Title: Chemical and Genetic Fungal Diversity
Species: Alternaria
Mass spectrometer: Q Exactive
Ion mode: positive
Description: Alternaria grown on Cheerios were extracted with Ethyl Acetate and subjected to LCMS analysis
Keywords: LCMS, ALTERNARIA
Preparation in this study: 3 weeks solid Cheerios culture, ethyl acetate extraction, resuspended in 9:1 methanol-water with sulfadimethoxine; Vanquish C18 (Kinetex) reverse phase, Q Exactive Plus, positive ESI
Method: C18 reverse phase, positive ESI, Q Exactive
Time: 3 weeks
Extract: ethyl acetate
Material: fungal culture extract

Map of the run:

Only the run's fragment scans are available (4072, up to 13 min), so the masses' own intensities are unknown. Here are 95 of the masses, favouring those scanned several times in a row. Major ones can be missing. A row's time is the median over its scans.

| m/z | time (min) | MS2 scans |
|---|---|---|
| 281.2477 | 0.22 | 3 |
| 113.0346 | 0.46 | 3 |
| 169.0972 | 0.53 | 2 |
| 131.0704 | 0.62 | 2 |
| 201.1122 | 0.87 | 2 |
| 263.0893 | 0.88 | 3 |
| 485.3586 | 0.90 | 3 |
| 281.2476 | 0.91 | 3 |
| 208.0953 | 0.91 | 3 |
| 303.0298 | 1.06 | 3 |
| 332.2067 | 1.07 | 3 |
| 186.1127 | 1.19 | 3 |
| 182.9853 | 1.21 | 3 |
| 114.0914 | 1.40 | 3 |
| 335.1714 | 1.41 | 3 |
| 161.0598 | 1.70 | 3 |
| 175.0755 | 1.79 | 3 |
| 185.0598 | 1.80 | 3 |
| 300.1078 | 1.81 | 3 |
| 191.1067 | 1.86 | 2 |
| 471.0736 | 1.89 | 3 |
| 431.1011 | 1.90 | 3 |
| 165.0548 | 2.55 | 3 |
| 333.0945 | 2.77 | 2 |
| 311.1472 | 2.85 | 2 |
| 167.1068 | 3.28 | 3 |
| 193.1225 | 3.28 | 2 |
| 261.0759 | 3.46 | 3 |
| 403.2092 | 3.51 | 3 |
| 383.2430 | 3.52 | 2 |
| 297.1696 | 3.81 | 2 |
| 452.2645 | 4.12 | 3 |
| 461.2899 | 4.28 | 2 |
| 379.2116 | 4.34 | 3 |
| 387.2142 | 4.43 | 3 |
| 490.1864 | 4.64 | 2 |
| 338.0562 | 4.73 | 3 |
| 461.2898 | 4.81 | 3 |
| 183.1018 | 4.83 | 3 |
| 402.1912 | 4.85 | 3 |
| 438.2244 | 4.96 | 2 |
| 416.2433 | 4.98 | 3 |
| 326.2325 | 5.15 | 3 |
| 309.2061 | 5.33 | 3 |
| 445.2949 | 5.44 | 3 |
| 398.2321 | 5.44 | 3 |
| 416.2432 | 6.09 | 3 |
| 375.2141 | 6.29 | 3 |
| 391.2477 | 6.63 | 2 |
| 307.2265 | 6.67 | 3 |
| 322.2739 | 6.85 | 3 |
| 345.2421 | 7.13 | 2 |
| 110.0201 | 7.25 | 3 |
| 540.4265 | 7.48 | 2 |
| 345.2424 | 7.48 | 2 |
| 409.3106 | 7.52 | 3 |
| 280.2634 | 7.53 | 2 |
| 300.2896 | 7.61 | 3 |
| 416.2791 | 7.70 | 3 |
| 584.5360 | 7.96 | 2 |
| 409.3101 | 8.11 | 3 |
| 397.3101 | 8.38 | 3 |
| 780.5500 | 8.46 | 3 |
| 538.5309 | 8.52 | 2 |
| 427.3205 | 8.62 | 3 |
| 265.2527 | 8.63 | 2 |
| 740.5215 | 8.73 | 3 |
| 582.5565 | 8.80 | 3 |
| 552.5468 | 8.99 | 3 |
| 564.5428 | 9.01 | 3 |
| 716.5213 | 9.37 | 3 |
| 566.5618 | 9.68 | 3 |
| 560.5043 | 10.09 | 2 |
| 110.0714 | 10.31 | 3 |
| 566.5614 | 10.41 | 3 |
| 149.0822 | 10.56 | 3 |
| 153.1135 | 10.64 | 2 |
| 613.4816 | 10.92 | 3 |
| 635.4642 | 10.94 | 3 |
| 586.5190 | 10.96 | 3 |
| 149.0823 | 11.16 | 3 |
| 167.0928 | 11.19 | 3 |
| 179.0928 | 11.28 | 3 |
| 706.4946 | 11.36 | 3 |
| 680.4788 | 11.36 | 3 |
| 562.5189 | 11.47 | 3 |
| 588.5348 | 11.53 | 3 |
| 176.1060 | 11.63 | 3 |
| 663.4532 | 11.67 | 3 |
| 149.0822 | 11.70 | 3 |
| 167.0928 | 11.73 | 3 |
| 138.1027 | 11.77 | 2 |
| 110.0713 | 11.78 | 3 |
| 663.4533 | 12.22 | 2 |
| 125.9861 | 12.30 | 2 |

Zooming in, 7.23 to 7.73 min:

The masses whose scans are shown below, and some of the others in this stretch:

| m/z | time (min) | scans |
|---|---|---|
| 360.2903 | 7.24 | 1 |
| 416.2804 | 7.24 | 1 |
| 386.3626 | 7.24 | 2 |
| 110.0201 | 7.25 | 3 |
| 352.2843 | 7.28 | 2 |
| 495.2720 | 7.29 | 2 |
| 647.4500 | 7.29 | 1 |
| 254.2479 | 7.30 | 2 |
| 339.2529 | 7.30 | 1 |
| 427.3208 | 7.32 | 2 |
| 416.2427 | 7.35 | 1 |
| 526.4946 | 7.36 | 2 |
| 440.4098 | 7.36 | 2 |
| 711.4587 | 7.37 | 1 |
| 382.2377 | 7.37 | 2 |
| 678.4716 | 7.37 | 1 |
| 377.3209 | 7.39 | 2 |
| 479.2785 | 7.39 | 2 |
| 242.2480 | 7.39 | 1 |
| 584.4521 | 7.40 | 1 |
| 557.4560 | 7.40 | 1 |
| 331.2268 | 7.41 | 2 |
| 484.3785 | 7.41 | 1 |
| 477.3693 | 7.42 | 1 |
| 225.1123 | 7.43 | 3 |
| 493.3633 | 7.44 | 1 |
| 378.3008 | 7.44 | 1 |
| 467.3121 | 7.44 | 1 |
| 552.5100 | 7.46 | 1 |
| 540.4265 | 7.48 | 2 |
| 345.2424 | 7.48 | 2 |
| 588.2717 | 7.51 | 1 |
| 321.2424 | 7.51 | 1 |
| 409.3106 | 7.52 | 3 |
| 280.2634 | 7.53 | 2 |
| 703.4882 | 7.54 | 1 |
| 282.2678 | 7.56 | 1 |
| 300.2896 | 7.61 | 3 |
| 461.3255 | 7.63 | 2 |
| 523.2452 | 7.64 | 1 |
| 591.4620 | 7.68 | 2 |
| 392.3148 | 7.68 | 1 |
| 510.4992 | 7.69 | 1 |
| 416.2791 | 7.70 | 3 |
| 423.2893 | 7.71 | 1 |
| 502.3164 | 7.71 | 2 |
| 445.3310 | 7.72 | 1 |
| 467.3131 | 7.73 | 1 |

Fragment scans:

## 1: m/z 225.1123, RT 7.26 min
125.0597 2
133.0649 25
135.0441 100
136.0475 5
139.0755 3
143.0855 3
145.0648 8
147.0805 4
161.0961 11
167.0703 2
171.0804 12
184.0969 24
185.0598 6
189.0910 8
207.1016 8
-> C12H17O4+; most likely C12H16O4 as [M+H]+. No structure assigned. Confidence 0.96.

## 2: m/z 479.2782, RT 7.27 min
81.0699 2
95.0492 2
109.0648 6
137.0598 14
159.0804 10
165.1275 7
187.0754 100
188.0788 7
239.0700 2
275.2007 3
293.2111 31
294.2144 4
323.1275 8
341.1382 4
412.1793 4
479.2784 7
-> Tentative composition C28H40NaO5+. This scan alone may not settle the call. Confidence 0.64.

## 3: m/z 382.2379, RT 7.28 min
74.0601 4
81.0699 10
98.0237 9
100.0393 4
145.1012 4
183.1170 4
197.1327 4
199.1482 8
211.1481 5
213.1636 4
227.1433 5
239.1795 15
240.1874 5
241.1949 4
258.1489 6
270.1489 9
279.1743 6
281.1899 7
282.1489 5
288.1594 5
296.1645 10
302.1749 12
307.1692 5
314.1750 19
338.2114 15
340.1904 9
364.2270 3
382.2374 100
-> The ion is C24H32NO3+. Confidence 1.00.

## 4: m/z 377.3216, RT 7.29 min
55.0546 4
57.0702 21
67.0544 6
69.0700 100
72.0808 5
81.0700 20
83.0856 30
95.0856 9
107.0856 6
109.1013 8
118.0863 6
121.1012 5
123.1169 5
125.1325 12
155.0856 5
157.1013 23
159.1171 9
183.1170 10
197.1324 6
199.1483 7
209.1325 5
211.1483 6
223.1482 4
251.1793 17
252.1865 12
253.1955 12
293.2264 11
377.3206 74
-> Peaks explained: 157.1013 C12H13+, 83.0856 C6H11+, 69.0700 C5H9+. The ion is C28H41+. Confidence 1.00.

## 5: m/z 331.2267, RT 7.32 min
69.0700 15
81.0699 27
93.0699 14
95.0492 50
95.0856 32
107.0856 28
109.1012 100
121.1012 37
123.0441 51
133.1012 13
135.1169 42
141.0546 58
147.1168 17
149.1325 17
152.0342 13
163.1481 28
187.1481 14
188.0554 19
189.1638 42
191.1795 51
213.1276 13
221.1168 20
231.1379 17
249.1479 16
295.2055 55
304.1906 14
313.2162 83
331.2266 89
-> Fragment formulas: 313.2162 C21H29O2+, 295.2055 C21H27O+, 191.1795 C14H23+, 141.0546 C7H9O3+, 123.0441 C7H7O2+, 109.1012 C8H13+. The ion is C21H31O3+. Confidence 1.00.

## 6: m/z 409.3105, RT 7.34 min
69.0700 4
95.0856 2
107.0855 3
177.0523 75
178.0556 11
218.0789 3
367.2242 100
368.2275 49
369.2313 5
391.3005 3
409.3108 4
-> Tentative composition C28H41O2+. This scan alone may not settle the call. Some main peaks are unassigned, so the spectrum may be mixed.

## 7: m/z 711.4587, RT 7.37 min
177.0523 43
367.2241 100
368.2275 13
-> Assigned ions: 367.2241 C22H32NaO3+, 177.0523 C8H10NaO3+. Tentative composition C44H64NaO6+. Confidence 0.72.

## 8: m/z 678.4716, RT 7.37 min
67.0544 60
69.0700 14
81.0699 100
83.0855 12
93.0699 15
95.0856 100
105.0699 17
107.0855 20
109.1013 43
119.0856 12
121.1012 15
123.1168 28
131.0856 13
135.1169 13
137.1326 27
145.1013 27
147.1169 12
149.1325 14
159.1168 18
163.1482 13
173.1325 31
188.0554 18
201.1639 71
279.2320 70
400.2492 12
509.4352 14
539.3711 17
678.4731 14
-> Low-mass fragments fit 173.1325 C13H17+, 109.1013 C8H13+, 95.0856 C7H11+, 81.0699 C6H9+, 67.0544 C5H7+. Tentative formulas, best first: C35H69NO9P+, score 0.36; C42H64NO6+, score 0.12.

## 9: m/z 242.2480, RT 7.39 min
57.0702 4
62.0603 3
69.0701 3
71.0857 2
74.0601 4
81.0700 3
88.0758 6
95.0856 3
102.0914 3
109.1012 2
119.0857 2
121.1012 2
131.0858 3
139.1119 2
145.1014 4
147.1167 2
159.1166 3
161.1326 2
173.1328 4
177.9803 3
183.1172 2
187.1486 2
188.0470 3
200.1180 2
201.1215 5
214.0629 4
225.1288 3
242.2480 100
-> Assigned product ions: 88.0758 C4H10NO+, 74.0601 C3H8NO+, 57.0702 C4H9+. Tentative composition C15H32NO+.

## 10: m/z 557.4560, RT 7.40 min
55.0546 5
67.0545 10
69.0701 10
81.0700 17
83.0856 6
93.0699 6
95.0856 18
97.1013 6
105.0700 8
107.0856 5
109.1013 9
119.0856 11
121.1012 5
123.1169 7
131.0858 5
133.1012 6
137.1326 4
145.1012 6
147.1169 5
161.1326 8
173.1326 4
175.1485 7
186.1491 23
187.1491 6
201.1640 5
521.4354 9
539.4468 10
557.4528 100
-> Precursor loses H2O to 539.4468, 2 H2O to 521.4354. Low-mass fragments fit 119.0856 C9H11+, 95.0856 C7H11+, 81.0700 C6H9+, 69.0701 C5H9+, 67.0545 C5H7+.

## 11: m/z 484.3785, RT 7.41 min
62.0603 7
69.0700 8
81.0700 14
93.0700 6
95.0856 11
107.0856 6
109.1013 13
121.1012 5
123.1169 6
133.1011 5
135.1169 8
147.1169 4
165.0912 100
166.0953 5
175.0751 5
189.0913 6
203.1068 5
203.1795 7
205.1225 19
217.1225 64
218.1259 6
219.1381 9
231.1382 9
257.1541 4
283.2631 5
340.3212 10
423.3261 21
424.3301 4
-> Tentative composition C31H50NO3+. Confidence 0.67.

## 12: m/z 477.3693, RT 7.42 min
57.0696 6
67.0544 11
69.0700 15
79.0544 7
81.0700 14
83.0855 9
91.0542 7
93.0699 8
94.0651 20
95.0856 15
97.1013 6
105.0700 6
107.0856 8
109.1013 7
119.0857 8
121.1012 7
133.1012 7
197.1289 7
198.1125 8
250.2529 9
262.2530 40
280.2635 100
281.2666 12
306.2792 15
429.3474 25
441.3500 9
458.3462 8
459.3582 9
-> Assigned ions: 429.3474 C27H45N2O2+, 280.2635 C18H34NO+, 262.2530 C18H32N+, 94.0651 C6H8N+. Tentative composition C28H49N2O4+. Confidence 0.77.

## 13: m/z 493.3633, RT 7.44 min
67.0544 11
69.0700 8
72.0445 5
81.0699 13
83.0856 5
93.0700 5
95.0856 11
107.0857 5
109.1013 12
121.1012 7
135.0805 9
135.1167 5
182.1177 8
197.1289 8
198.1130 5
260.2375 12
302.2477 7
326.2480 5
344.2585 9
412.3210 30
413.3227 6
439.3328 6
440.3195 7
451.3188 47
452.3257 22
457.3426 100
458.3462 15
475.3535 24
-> Precursor loses H2O to 475.3535, 2 H2O to 457.3426. Tentative composition C28H49N2O5+. Confidence 0.64.

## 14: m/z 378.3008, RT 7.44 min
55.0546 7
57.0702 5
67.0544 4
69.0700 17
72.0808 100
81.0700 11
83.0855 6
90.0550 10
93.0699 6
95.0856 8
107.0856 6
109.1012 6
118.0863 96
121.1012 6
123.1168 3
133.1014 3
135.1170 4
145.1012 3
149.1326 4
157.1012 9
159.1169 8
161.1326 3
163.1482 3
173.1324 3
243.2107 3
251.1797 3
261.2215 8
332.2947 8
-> The ion is C23H40NO3+. Confidence 1.00.

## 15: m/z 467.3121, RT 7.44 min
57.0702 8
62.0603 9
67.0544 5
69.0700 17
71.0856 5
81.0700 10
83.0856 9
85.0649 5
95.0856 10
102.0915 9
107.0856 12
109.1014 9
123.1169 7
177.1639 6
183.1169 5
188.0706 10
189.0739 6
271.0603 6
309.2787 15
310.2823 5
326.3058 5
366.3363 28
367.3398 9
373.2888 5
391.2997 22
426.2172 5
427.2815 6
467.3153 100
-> Tentative composition C28H44NaO4+. This ion alone may not settle the call. Confidence 0.77.

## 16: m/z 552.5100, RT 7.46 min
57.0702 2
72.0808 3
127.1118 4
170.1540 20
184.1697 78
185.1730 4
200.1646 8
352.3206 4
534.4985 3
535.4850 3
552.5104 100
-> C33H66N3O3+; most likely C33H65N3O3 as [M+H]+. No structure assigned. Confidence 0.73.

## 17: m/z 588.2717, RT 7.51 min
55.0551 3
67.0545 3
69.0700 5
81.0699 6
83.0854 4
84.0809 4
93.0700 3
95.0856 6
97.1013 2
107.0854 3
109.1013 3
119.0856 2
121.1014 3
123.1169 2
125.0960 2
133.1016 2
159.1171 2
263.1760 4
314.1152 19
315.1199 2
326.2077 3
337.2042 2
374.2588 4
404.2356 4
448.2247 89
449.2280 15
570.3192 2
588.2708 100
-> Low-mass fragments fit 95.0856 C7H11+, 81.0699 C6H9+, 69.0700 C5H9+.

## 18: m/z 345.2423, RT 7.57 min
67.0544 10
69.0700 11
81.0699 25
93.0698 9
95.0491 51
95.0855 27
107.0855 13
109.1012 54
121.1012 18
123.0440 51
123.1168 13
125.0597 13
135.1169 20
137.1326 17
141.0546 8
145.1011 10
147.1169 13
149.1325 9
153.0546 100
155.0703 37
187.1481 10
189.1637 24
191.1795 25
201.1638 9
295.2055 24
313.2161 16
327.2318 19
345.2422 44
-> Assigned ions: 155.0703 C8H11O3+, 153.0546 C8H9O3+, 123.0440 C7H7O2+, 109.1012 C8H13+, 95.0855 C7H11+, 95.0491 C6H7O+. The ion is C22H33O3+. Confidence 1.00.

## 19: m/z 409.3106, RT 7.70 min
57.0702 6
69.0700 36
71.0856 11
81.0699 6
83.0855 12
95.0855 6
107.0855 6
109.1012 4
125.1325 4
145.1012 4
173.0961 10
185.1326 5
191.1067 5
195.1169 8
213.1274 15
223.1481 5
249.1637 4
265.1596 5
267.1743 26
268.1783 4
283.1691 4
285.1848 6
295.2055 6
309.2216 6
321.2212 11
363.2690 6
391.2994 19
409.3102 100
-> Tentative composition C28H41O2+. Confidence 0.81.

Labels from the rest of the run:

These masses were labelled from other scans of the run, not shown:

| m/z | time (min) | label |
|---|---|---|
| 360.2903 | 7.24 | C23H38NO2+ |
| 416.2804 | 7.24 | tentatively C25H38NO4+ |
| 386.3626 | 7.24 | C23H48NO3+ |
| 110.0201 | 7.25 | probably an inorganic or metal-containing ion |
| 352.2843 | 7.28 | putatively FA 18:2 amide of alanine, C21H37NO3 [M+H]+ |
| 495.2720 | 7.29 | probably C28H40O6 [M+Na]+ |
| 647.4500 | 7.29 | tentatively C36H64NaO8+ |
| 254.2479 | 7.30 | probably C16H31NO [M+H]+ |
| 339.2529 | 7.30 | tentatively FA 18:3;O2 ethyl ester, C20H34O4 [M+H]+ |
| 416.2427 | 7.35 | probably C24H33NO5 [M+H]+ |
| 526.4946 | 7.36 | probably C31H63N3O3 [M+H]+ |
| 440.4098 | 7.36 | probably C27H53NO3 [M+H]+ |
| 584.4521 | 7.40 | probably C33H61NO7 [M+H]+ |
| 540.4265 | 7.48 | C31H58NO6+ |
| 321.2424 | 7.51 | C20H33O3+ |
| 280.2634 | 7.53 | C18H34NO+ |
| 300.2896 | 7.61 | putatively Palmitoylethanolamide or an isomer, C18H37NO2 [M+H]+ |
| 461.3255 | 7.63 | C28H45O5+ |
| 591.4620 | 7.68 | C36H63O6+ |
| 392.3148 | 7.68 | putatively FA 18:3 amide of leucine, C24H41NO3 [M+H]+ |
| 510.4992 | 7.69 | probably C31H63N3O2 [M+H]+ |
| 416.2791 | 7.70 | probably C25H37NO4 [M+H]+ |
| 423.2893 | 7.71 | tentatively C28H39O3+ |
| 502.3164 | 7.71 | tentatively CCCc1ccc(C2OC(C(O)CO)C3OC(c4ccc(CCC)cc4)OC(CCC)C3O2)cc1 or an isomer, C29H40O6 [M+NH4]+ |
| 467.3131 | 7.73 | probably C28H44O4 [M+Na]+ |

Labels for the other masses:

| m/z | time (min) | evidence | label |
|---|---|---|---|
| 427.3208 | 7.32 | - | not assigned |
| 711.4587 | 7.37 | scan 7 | tentatively C44H64NaO6+ |
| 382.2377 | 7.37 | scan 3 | C24H32NO3+ |
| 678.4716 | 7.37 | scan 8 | not assigned |
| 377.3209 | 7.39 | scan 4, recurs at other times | C28H41+ (perhaps background, or a peak's tail) |
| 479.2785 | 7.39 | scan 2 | tentatively C28H40NaO5+ |
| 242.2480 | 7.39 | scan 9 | tentatively C15H32NO+ |
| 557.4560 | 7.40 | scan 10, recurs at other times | not assigned (perhaps background, or a peak's tail) |
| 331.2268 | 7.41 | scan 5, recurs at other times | C21H31O3+ (perhaps background, or a peak's tail) |
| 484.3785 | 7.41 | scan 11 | tentatively C31H50NO3+ |
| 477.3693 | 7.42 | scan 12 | tentatively C28H49N2O4+ |
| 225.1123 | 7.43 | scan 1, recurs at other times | probably C12H16O4 [M+H]+ (perhaps background, or a peak's tail) |
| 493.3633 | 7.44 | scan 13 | tentatively C28H49N2O5+ |
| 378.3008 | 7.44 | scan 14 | C23H40NO3+ |
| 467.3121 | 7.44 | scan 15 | tentatively C28H44NaO4+ |
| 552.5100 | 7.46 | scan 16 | probably C33H65N3O3 [M+H]+ |
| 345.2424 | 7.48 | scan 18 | C22H33O3+ |
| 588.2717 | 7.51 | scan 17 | not assigned |
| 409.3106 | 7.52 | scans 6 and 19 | tentatively C28H41O2+ (the spectrum may be mixed) |
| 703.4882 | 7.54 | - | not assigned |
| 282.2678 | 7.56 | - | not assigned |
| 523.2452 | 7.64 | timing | probably [M+K]+ of the molecule that gives 502.3164 (C29H40O6) |
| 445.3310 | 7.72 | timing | probably [M+H]+ of the molecule that gives 467.3131 (C28H44O4) |

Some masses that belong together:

- At 7.71 min, 2 masses probably come from one molecule, tentatively CCCc1ccc(C2OC(C(O)CO)C3OC(c4ccc(CCC)cc4)OC(CCC)C3O2)cc1 or an isomer (C29H40O6): 502.3164 [M+NH4]+ and 523.2452 [M+K]+.
- At 7.73 min, 2 masses probably come from one molecule, C28H44O4: 467.3131 [M+Na]+ and 445.3310 [M+H]+.